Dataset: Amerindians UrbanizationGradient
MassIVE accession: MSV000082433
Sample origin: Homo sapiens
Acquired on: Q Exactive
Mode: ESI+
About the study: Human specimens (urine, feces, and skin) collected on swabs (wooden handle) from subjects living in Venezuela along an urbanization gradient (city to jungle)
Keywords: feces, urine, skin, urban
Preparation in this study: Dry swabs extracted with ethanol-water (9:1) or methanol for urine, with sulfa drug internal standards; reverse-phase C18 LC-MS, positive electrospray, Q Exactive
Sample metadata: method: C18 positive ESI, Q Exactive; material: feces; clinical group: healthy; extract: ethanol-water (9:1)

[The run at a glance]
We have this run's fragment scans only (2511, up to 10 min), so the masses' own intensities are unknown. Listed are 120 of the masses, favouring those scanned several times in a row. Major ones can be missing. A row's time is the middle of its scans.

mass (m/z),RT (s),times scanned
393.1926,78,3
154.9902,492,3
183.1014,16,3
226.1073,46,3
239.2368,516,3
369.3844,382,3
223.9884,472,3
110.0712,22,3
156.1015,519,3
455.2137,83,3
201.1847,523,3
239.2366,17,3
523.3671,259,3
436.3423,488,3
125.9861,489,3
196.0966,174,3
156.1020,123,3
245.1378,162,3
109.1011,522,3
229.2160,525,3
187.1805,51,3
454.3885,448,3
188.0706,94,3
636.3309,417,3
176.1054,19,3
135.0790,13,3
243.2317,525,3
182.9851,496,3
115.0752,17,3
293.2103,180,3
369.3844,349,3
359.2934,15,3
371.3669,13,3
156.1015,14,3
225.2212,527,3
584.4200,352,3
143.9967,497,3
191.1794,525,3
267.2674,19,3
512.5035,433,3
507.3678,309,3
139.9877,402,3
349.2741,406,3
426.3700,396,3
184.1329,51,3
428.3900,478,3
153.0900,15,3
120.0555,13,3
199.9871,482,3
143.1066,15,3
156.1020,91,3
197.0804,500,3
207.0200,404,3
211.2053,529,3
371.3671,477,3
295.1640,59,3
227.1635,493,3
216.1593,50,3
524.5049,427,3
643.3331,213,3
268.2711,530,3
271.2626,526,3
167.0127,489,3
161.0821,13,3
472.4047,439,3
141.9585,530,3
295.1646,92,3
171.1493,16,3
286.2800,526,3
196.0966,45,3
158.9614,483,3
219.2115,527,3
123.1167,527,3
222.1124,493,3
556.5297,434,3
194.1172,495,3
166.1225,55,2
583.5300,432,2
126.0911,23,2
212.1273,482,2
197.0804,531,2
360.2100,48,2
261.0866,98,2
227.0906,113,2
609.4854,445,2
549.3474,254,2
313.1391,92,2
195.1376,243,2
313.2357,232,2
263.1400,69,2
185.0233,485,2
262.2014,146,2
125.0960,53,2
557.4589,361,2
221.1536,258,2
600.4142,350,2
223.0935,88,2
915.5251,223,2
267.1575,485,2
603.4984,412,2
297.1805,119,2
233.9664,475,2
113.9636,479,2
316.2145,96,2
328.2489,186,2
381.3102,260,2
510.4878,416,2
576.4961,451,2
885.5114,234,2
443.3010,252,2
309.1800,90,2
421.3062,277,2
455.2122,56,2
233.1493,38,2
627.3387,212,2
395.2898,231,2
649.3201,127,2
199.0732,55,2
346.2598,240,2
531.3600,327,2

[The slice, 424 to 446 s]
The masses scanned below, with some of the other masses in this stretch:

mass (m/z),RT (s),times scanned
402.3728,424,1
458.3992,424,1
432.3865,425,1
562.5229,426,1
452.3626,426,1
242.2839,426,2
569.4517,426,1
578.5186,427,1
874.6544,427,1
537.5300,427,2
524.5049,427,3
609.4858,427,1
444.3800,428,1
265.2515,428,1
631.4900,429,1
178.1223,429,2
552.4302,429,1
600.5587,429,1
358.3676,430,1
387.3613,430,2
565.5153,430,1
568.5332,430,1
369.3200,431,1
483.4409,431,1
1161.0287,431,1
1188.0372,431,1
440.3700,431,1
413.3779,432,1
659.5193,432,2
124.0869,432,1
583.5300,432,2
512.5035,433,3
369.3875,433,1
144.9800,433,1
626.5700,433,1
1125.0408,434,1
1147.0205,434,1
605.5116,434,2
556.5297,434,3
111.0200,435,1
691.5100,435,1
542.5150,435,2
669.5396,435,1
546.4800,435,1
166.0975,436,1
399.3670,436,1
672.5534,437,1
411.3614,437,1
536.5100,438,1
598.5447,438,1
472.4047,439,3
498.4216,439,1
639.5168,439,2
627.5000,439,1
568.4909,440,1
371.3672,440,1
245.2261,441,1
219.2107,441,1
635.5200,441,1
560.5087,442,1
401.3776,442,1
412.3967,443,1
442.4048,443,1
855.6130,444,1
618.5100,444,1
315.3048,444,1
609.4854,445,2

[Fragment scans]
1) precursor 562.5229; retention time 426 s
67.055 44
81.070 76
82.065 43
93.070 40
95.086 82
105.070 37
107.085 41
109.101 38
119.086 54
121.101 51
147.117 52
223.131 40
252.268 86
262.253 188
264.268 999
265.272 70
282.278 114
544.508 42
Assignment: C36H68NO3+; most likely C36H67NO3 as [M+H]+. No structure assigned. Class: Sphingolipids.
Peak assignments: m/z 544.508 C36H66NO2+ (loss of H2O); m/z 282.278 C18H36NO+; m/z 264.268 C18H34N+; m/z 262.253 C18H32N+; m/z 252.268 C17H34N+; m/z 147.117 C11H15+; m/z 119.086 C9H11+; m/z 107.085 C8H11+; m/z 95.086 C7H11+; m/z 93.070 C7H9+; m/z 82.065 C5H8N+; m/z 81.070 C6H9+; m/z 67.055 C5H7+

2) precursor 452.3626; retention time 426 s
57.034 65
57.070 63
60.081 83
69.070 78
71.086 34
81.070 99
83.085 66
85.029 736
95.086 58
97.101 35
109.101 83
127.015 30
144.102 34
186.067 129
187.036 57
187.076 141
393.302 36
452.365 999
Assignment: Low-mass fragments fit 109.101 C8H13+, 95.086 C7H11+, 85.029 C4H5O2+, 83.085 C6H11+, 81.070 C6H9+, 69.070 C5H9+, 60.081 C3H10N+, 57.070 C4H9+, 57.034 C3H5O+. Often a marker: 85.029 (the acylcarnitine marker); isomers are possible.

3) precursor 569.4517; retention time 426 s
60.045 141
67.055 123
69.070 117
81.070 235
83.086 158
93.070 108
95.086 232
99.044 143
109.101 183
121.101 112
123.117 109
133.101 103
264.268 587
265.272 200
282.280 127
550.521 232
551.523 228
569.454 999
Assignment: Low-mass fragments fit 133.101 C10H13+, 123.117 C9H15+, 109.101 C8H13+, 95.086 C7H11+, 93.070 C7H9+, 83.086 C6H11+, 81.070 C6H9+, 69.070 C5H9+, 67.055 C5H7+, 60.045 C2H6NO+. Formula candidates: C32H61N2O6+, score 0.16.

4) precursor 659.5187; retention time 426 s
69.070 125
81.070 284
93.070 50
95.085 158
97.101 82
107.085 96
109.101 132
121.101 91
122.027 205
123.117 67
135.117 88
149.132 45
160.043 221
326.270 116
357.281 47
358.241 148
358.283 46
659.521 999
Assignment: Ion formula probably C39H72NaO6+.
Peak assignments: m/z 659.521 precursor; m/z 357.281 C24H37O2+; m/z 149.132 C11H17+; m/z 123.117 C9H15+; m/z 109.101 C8H13+; m/z 107.085 C8H11+; m/z 97.101 C7H13+; m/z 95.085 C7H11+; m/z 93.070 C7H9+; m/z 81.070 C6H9+; m/z 69.070 C5H9+

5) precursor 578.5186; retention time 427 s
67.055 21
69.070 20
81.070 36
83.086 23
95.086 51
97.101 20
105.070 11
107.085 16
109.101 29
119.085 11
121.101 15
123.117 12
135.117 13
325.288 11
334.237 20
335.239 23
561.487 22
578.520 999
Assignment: Low-mass fragments fit 123.117 C9H15+, 119.085 C9H11+, 109.101 C8H13+, 107.085 C8H11+, 105.070 C8H9+, 97.101 C7H13+, 95.086 C7H11+, 83.086 C6H11+, 81.070 C6H9+, 69.070 C5H9+, 67.055 C5H7+.

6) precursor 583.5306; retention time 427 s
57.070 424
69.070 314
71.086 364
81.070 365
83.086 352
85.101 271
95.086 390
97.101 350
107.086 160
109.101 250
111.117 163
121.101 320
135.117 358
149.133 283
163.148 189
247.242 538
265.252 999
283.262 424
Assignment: C36H71O5+; most likely C36H70O5 as [M+H]+. No structure assigned.
Peak assignments: m/z 283.262 C18H35O2+; m/z 265.252 C18H33O+; m/z 247.242 C18H31+; m/z 163.148 C12H19+; m/z 149.133 C11H17+; m/z 111.117 C8H15+; m/z 109.101 C8H13+; m/z 107.086 C8H11+; m/z 97.101 C7H13+; m/z 95.086 C7H11+; m/z 85.101 C6H13+; m/z 83.086 C6H11+; m/z 81.070 C6H9+; m/z 71.086 C5H11+; m/z 69.070 C5H9+; m/z 57.070 C4H9+
Ranked candidates for C36H70O5 [M+H]+: 12-(12-hydroxyoctadecanoyloxy)octadecanoic acid, CCCCCCC(O)CCCCCCCCCCC(=O)OC(CCCCCC)CCCCCCCCCCC(=O)O: 21%; 12-(7-hydroxyoctadecanoyloxy)octadecanoic acid, CCCCCCCCCCCC(O)CCCCCC(=O)OC(CCCCCC)CCCCCCCCCCC(=O)O: 5%; 8-hydroxyoctadecanoyl 8-hydroxyoctadecanoate, CCCCCCCCCCC(O)CCCCCCC(=O)OC(=O)CCCCCCC(O)CCCCCCCCCC: 4%; 12-hydroxyoctadecanoyl 12-hydroxyoctadecanoate, CCCCCCC(O)CCCCCCCCCCC(=O)OC(=O)CCCCCCCCCCC(O)CCCCCC: 3%; 4-hydroxyoctadecanoyl 4-hydroxyoctadecanoate, CCCCCCCCCCCCCCC(O)CCC(=O)OC(=O)CCC(O)CCCCCCCCCCCCCC: 3%; none of these: 64%

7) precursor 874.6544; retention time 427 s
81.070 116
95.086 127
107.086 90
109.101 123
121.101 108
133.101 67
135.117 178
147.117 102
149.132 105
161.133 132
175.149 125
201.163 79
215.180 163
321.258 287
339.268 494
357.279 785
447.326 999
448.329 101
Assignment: Low-mass fragments fit 161.133 C12H17+, 149.132 C11H17+, 147.117 C11H15+, 133.101 C10H13+, 109.101 C8H13+, 107.086 C8H11+, 95.086 C7H11+, 81.070 C6H9+.

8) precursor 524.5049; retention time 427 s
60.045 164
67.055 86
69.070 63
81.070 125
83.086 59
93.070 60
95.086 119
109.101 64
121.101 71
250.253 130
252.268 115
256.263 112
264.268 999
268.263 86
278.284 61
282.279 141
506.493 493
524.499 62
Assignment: ceramide; Cer 18:1;O2/15:0; C33H65NO3; [M+H]+. Double-bond positions are not determined.
Peak assignments: m/z 524.499 precursor; m/z 506.493 C33H64NO2+ (loss of H2O); m/z 282.279 C18H36NO+; m/z 278.284 C19H36N+; m/z 268.263 C17H34NO+; m/z 264.268 C18H34N+; m/z 256.263 C16H34NO+; m/z 252.268 C17H34N+; m/z 250.253 C17H32N+; m/z 109.101 C8H13+; m/z 95.086 C7H11+; m/z 93.070 C7H9+; m/z 83.086 C6H11+; m/z 81.070 C6H9+; m/z 69.070 C5H9+; m/z 67.055 C5H7+; m/z 60.045 C2H6NO+

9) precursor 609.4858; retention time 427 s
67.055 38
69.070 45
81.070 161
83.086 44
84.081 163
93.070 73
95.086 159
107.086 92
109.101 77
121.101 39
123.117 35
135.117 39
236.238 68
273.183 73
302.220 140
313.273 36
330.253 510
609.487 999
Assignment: Low-mass fragments fit 123.117 C9H15+, 109.101 C8H13+, 107.086 C8H11+, 95.086 C7H11+, 93.070 C7H9+, 84.081 C5H10N+, 83.086 C6H11+, 81.070 C6H9+, 69.070 C5H9+, 67.055 C5H7+. Often a marker: 84.081 (lysine or pipecolate immonium); isomers are possible. Formula candidates: C32H69N2O6S+, score 0.14.

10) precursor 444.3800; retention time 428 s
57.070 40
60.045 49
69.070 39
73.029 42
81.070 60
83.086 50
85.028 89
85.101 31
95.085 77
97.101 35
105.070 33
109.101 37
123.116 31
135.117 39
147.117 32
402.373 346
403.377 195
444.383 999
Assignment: Low-mass fragments fit 147.117 C11H15+, 123.116 C9H15+, 109.101 C8H13+, 105.070 C8H9+, 97.101 C7H13+, 95.085 C7H11+, 85.101 C6H13+, 85.028 C4H5O2+, 83.086 C6H11+, 81.070 C6H9+, 73.029 C3H5O2+, 69.070 C5H9+, 60.045 C2H6NO+, 57.070 C4H9+. Formula candidates: C24H50N3O4+, score 0.16.

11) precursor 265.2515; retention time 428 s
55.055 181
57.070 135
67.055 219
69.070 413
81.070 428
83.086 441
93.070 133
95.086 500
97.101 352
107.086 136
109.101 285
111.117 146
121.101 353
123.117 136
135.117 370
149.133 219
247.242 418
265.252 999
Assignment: Ion formula C18H33O+; adduct and structure open. Class: Fatty Acyls. May be an in-source fragment.
Peak assignments: m/z 265.252 precursor; m/z 247.242 C18H31+ (loss of H2O); m/z 149.133 C11H17+ (loss of C7H16O); m/z 123.117 C9H15+ (loss of C9H18O); m/z 111.117 C8H15+ (loss of C10H18O); m/z 109.101 C8H13+ (loss of C10H20O); m/z 107.086 C8H11+ (loss of C10H22O); m/z 97.101 C7H13+ (loss of C11H20O); m/z 95.086 C7H11+ (loss of C11H22O); m/z 93.070 C7H9+ (loss of C11H24O); m/z 83.086 C6H11+ (loss of C12H22O); m/z 81.070 C6H9+ (loss of C12H24O); m/z 69.070 C5H9+ (loss of C13H24O); m/z 67.055 C5H7+ (loss of C13H26O); m/z 57.070 C4H9+; m/z 55.055 C4H7+

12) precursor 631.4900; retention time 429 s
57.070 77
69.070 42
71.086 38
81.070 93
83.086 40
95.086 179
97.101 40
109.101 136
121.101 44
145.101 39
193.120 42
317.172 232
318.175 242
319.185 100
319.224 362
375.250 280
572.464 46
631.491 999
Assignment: Ion formula probably C37H68NaO6+.
Peak assignments: m/z 631.491 precursor; m/z 375.250 C21H36NaO4+; m/z 319.224 C18H32NaO3+; m/z 317.172 C17H26NaO4+; m/z 193.120 C10H18NaO2+; m/z 145.101 C11H13+; m/z 109.101 C8H13+; m/z 97.101 C7H13+; m/z 95.086 C7H11+; m/z 83.086 C6H11+; m/z 81.070 C6H9+; m/z 71.086 C5H11+; m/z 69.070 C5H9+; m/z 57.070 C4H9+

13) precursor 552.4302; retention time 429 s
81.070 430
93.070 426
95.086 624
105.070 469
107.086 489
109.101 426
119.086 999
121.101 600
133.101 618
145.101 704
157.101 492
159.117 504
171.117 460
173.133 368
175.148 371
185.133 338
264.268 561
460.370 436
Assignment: Low-mass fragments fit 173.133 C13H17+, 171.117 C13H15+, 159.117 C12H15+, 157.101 C12H13+, 145.101 C11H13+, 133.101 C10H13+, 119.086 C9H11+, 109.101 C8H13+, 107.086 C8H11+, 105.070 C8H9+, 95.086 C7H11+, 93.070 C7H9+, 81.070 C6H9+.

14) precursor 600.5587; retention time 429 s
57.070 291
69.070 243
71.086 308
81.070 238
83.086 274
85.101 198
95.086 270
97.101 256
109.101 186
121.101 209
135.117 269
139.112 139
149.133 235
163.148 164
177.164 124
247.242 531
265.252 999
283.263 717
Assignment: Elutes with scan 6, and together they fit one molecule, C36H70O5, as [M+H]+ there and [M+NH4]+ here. Going by this scan only: Low-mass fragments fit 163.148 C12H19+, 149.133 C11H17+, 109.101 C8H13+, 97.101 C7H13+, 95.086 C7H11+, 85.101 C6H13+, 83.086 C6H11+, 81.070 C6H9+, 71.086 C5H11+, 69.070 C5H9+, 57.070 C4H9+. Formula candidates: C36H74NO5+, score 0.47.

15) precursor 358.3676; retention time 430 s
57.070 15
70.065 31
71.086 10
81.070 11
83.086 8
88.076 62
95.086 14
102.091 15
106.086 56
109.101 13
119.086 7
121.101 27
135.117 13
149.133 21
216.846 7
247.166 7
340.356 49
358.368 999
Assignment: Ion formula C22H48NO2+; adduct and structure open.
Peak assignments: m/z 358.368 precursor; m/z 340.356 C22H46NO+ (loss of H2O); m/z 149.133 C11H17+; m/z 109.101 C8H13+; m/z 95.086 C7H11+; m/z 83.086 C6H11+; m/z 81.070 C6H9+; m/z 71.086 C5H11+; m/z 57.070 C4H9+

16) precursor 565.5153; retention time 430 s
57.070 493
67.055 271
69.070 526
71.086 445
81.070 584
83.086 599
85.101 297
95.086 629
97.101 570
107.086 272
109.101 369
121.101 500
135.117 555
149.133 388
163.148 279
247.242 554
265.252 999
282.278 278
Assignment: Comes out with scan 6, and together they fit one molecule, C36H70O5, as [M+H]+ there and [M+H-H2O]+ here. The ion is then C36H69O4+.
Peak assignments: m/z 265.252 C18H33O+; m/z 247.242 C18H31+; m/z 163.148 C12H19+; m/z 149.133 C11H17+; m/z 109.101 C8H13+; m/z 107.086 C8H11+; m/z 97.101 C7H13+; m/z 95.086 C7H11+; m/z 85.101 C6H13+; m/z 83.086 C6H11+; m/z 81.070 C6H9+; m/z 71.086 C5H11+; m/z 69.070 C5H9+; m/z 67.055 C5H7+; m/z 57.070 C4H9+

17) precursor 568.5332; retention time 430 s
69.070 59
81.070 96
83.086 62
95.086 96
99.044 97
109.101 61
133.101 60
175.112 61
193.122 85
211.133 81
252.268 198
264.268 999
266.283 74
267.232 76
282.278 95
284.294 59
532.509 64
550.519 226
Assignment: C35H70NO4+; most likely C35H69NO4 as [M+H]+. No structure assigned.
Peak assignments: m/z 550.519 C35H68NO3+ (loss of H2O); m/z 532.509 C35H66NO2+ (loss of 2 H2O); m/z 284.294 C18H38NO+; m/z 282.278 C18H36NO+; m/z 267.232 C17H31O2+; m/z 266.283 C18H36N+; m/z 264.268 C18H34N+; m/z 252.268 C17H34N+; m/z 211.133 C12H19O3+; m/z 193.122 C12H17O2+; m/z 175.112 C12H15O+; m/z 133.101 C10H13+; m/z 109.101 C8H13+; m/z 99.044 C5H7O2+; m/z 95.086 C7H11+; m/z 83.086 C6H11+; m/z 81.070 C6H9+; m/z 69.070 C5H9+

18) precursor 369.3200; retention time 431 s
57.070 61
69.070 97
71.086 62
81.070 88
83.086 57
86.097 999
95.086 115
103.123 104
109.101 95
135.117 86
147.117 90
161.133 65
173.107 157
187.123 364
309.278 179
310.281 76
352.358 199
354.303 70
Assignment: Low-mass fragments fit 161.133 C12H17+, 147.117 C11H15+, 109.101 C8H13+, 103.123 C5H15N2+, 95.086 C7H11+, 86.097 C5H12N+, 83.086 C6H11+, 81.070 C6H9+, 71.086 C5H11+, 69.070 C5H9+, 57.070 C4H9+. Often a marker: 86.097 (leucine or isoleucine immonium); isomers are possible.

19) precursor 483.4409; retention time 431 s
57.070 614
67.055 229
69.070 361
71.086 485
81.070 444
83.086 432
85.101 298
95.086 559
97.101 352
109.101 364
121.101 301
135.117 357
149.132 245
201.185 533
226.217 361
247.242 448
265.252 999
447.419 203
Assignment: Precursor loses 2 H2O to 447.419. Low-mass fragments fit 149.132 C11H17+, 109.101 C8H13+, 97.101 C7H13+, 95.086 C7H11+, 85.101 C6H13+, 83.086 C6H11+, 81.070 C6H9+, 71.086 C5H11+, 69.070 C5H9+, 67.055 C5H7+, 57.070 C4H9+.

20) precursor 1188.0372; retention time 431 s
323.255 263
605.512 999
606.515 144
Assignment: Appears at about the same time as scan 6, and together they fit one molecule, C36H70O5, as [M+H]+ there and [2M+Na]+ here. The ion is then C72H140NaO10+.

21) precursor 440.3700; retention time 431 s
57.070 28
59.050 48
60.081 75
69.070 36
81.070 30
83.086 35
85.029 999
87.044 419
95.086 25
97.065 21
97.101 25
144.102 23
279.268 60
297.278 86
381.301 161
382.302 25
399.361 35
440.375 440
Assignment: Ion formula C26H50NO4+; adduct and structure open. Class: Fatty Acyls.
Peak assignments: m/z 440.375 precursor; m/z 381.301 C23H41O4+ (loss of C3H9N); m/z 297.278 C19H37O2+ (loss of C7H13NO2); m/z 279.268 C19H35O+ (loss of C7H15NO3); m/z 87.044 C4H7O2+; m/z 85.029 C4H5O2+; m/z 60.081 C3H10N+; m/z 59.050 C3H7O+

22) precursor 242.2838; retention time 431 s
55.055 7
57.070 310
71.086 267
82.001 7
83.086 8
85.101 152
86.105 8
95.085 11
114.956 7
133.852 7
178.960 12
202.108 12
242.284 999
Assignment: Ion formula C16H36N+; adduct and structure open. Class: Organonitrogen compounds.
Peak assignments: m/z 242.284 precursor; m/z 85.101 C6H13+ (loss of C10H23N); m/z 71.086 C5H11+ (loss of C11H25N); m/z 57.070 C4H9+ (loss of C12H27N)

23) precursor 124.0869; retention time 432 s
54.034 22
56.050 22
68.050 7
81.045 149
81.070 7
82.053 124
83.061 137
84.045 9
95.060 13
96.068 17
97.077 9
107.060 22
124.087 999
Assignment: Ion formula C6H10N3+; adduct and structure open.
Peak assignments: m/z 124.087 precursor; m/z 107.060 C6H7N2+ (loss of NH3); m/z 97.077 C5H9N2+ (loss of HCN); m/z 95.060 C5H7N2+ (loss of CH3N); m/z 83.061 C4H7N2+ (loss of C2H3N); m/z 81.045 C4H5N2+ (loss of C2H5N); m/z 68.050 C4H6N+ (loss of C2H4N2); m/z 56.050 C3H6N+ (loss of C3H4N2); m/z 54.034 C3H4N+ (loss of C3H6N2)

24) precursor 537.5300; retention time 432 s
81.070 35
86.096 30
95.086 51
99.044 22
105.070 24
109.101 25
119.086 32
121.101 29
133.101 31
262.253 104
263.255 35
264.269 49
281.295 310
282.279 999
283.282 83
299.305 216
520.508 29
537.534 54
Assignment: [M+H]+ of C34H68N2O2; probably N-[2-(hexadecanoylamino)ethyl]hexadecanamide, CCCCCCCCCCCCCCCC(=O)NCCNC(=O)CCCCCCCCCCCCCCC or a near isomer. Class: Fatty Acyls.
Peak assignments: m/z 537.534 precursor; m/z 299.305 C18H39N2O+; m/z 282.279 C18H36NO+; m/z 281.295 C18H37N2+; m/z 264.269 C18H34N+; m/z 262.253 C18H32N+; m/z 95.086 C7H11+

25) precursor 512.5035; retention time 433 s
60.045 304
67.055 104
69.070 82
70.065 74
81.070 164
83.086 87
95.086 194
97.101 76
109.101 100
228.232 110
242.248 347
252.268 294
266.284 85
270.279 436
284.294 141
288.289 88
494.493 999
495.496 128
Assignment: C32H66NO3+; most likely C32H65NO3 as [M+H]+. No structure assigned. Class: Sphingolipids.
Peak assignments: m/z 494.493 C32H64NO2+ (loss of H2O); m/z 288.289 C17H38NO2+; m/z 284.294 C18H38NO+; m/z 270.279 C17H36NO+; m/z 266.284 C18H36N+; m/z 252.268 C17H34N+; m/z 242.248 C15H32NO+; m/z 228.232 C14H30NO+; m/z 109.101 C8H13+; m/z 97.101 C7H13+; m/z 95.086 C7H11+; m/z 83.086 C6H11+; m/z 81.070 C6H9+; m/z 70.065 C4H8N+; m/z 69.070 C5H9+; m/z 67.055 C5H7+; m/z 60.045 C2H6NO+

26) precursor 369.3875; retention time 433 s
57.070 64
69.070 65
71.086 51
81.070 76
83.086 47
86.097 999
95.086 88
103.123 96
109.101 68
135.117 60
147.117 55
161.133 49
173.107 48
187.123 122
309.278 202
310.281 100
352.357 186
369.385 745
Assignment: C23H49N2O+; most likely C23H48N2O as [M+H]+. No structure assigned.
Peak assignments: m/z 369.385 precursor; m/z 352.357 C23H46NO+ (loss of NH3); m/z 161.133 C12H17+; m/z 147.117 C11H15+; m/z 109.101 C8H13+; m/z 103.123 C5H15N2+; m/z 95.086 C7H11+; m/z 86.097 C5H12N+; m/z 83.086 C6H11+; m/z 81.070 C6H9+; m/z 71.086 C5H11+; m/z 69.070 C5H9+; m/z 57.070 C4H9+

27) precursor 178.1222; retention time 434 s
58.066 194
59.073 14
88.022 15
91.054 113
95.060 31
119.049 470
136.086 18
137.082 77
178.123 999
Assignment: Ion formula C11H16NO+; adduct and structure open.
Peak assignments: m/z 178.123 precursor; m/z 119.049 C8H7O+ (loss of C3H9N); m/z 91.054 C7H7+ (loss of C4H9NO); m/z 58.066 C3H8N+ (loss of C8H8O)
Ranked candidates for C11H16NO [M]+: (3-formylphenyl)methyl-trimethylazanium, C[N+](C)(C)Cc1cccc(C=O)c1: 18%; (2-formylphenyl)methyl-trimethylazanium, C[N+](C)(C)Cc1ccccc1C=O: 18%; trimethyl(phenacyl)azanium, C[N+](C)(C)CC(=O)c1ccccc1: 16%; (4-formylphenyl)methyl-trimethylazanium, C[N+](C)(C)Cc1ccc(C=O)cc1: 4%; none of these: 44%

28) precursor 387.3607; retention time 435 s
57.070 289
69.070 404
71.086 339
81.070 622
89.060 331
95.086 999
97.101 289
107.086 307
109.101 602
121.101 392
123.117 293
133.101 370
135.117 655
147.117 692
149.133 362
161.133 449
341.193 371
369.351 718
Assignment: C27H47O+; most likely C27H46O as [M+H]+. No structure assigned. Class: Steroids and steroid derivatives.
Peak assignments: m/z 369.351 C27H45+ (loss of H2O); m/z 161.133 C12H17+; m/z 149.133 C11H17+; m/z 147.117 C11H15+; m/z 133.101 C10H13+; m/z 123.117 C9H15+; m/z 109.101 C8H13+; m/z 107.086 C8H11+; m/z 97.101 C7H13+; m/z 95.086 C7H11+; m/z 81.070 C6H9+; m/z 71.086 C5H11+; m/z 69.070 C5H9+; m/z 57.070 C4H9+
Ranked candidates for C27H46O [M+H]+: Cholestan-3-One, CC(C)CCCC(C)C1CCC2C3CCC4CC(=O)CCC4(C)C3CCC12C: 15%; CC(C)CCCC(C)C1CCC2C3CCC4CC(O)CCC45CC35CCC12C: 5%; none of these: 80%

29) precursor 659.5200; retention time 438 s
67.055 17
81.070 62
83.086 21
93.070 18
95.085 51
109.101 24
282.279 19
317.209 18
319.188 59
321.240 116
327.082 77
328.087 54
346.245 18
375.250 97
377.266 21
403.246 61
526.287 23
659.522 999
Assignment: C39H72NaO6+; most likely C39H72O6 as [M+Na]+. No structure assigned. A better scan would help confirm this.
Peak assignments: m/z 659.522 precursor; m/z 403.246 C22H36NaO5+; m/z 375.250 C21H36NaO4+; m/z 321.240 C18H34NaO3+; m/z 109.101 C8H13+; m/z 95.085 C7H11+; m/z 93.070 C7H9+; m/z 83.086 C6H11+; m/z 81.070 C6H9+; m/z 67.055 C5H7+
Ranked candidates for C39H72O6 [M+Na]+: CCCCCCC(O)CC=CCCCCCCCC(=O)OCCCOC(=O)CCCCCCCC=CCC(O)CCCCCC: 9%; CCCCCCCCC1OC1CCCCCCCC(=O)OCC(C)OC(=O)CCCCCCCC1OC1CCCCCCCC: 4%; none of these: 87%

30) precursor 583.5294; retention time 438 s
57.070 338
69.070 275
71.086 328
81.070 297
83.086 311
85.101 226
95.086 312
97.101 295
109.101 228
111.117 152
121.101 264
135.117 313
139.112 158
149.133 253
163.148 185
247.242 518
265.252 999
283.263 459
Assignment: Formula candidates: C36H71O5+, score 0.77. The first would be C36H70O5 as [M+H]+. Assuming C36H71O5+: assigned ions: 283.263 C18H35O2+, 265.252 C18H33O+, 247.242 C18H31+, 163.148 C12H19+, 149.133 C11H17+, 139.112 C9H15O+, 111.117 C8H15+, 109.101 C8H13+, 97.101 C7H13+, 95.086 C7H11+, 85.101 C6H13+, 83.086 C6H11+, 81.070 C6H9+, 71.086 C5H11+, 69.070 C5H9+, 57.070 C4H9+.

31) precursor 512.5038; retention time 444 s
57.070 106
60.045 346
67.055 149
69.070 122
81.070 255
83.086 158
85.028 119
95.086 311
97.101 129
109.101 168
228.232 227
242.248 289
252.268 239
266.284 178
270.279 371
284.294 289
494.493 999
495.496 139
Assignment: Probably Cer 32:0;O2, C32H65NO3, as [M+H]+.
Peak assignments: m/z 494.493 C32H64NO2+ (loss of H2O); m/z 284.294 C18H38NO+; m/z 270.279 C17H36NO+; m/z 266.284 C18H36N+; m/z 252.268 C17H34N+; m/z 242.248 C15H32NO+; m/z 228.232 C14H30NO+; m/z 109.101 C8H13+; m/z 97.101 C7H13+; m/z 95.086 C7H11+; m/z 85.028 C4H5O2+; m/z 83.086 C6H11+; m/z 81.070 C6H9+; m/z 69.070 C5H9+; m/z 67.055 C5H7+; m/z 60.045 C2H6NO+; m/z 57.070 C4H9+

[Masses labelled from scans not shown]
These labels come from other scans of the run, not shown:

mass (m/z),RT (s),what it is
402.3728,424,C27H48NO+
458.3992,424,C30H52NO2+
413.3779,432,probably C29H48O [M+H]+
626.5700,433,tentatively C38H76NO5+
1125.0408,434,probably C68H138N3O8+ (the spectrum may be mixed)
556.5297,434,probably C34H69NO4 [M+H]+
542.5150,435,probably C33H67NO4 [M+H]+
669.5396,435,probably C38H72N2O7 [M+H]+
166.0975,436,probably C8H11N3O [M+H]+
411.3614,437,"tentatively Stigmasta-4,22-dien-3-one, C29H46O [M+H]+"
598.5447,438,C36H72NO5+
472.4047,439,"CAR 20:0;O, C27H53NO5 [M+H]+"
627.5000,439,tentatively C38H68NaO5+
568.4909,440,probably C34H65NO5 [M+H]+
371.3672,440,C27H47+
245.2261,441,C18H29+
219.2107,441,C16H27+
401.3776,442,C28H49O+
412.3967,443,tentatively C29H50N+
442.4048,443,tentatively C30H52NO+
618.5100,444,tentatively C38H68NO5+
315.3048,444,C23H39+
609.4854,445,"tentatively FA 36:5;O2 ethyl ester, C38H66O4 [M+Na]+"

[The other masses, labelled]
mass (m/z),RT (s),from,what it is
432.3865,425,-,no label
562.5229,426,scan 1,probably C36H67NO3 [M+H]+
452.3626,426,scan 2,no label
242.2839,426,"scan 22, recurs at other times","C16H36N+ (perhaps background, or a peak's tail)"
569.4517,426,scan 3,no label
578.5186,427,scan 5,no label
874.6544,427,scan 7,no label
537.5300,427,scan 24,"likely N-[2-(hexadecanoylamino)ethyl]hexadecanamide or an isomer, C34H68N2O2 [M+H]+, usually a lab contaminant"
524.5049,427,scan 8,"Cer 18:1;O2/15:0, C33H65NO3 [M+H]+"
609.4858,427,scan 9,no label
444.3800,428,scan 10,no label
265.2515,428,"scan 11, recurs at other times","C18H33O+ (perhaps background, or a peak's tail)"
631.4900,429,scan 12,tentatively C37H68NaO6+
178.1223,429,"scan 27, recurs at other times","C11H16NO+ (perhaps background, or a peak's tail)"
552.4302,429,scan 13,no label
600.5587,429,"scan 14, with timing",probably [M+NH4]+ of the molecule that gives 583.5300 (C36H70O5)
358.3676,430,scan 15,C22H48NO2+
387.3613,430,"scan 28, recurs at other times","probably C27H46O [M+H]+ (perhaps background, or a peak's tail)"
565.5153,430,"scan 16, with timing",probably [M+H-H2O]+ of the molecule that gives 583.5300 (C36H70O5)
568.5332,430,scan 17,probably C35H69NO4 [M+H]+
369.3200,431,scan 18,no label
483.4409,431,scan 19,no label
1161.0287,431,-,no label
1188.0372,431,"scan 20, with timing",probably [2M+Na]+ of the molecule that gives 583.5300 (C36H70O5)
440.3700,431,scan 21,C26H50NO4+
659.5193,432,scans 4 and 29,probably C39H72O6 [M+Na]+
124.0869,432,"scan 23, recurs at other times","C6H10N3+ (perhaps background, or a peak's tail)"
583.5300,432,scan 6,probably C36H70O5 [M+H]+
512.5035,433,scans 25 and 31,"likely Cer 32:0;O2, C32H65NO3 [M+H]+"
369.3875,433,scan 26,probably C23H48N2O [M+H]+
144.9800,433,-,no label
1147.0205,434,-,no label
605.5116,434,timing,probably [M+Na]+ of the molecule that gives 583.5300 (C36H70O5)
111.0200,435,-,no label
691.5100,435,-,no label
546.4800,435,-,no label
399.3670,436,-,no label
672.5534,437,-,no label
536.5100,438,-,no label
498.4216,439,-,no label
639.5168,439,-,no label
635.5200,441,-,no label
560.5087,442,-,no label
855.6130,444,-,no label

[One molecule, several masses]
- At 432 s, 5 masses probably come from one molecule, C36H70O5: 583.5300 [M+H]+, 605.5116 [M+Na]+, 600.5587 [M+NH4]+, 565.5153 [M+H-H2O]+ and 1188.0372 [2M+Na]+.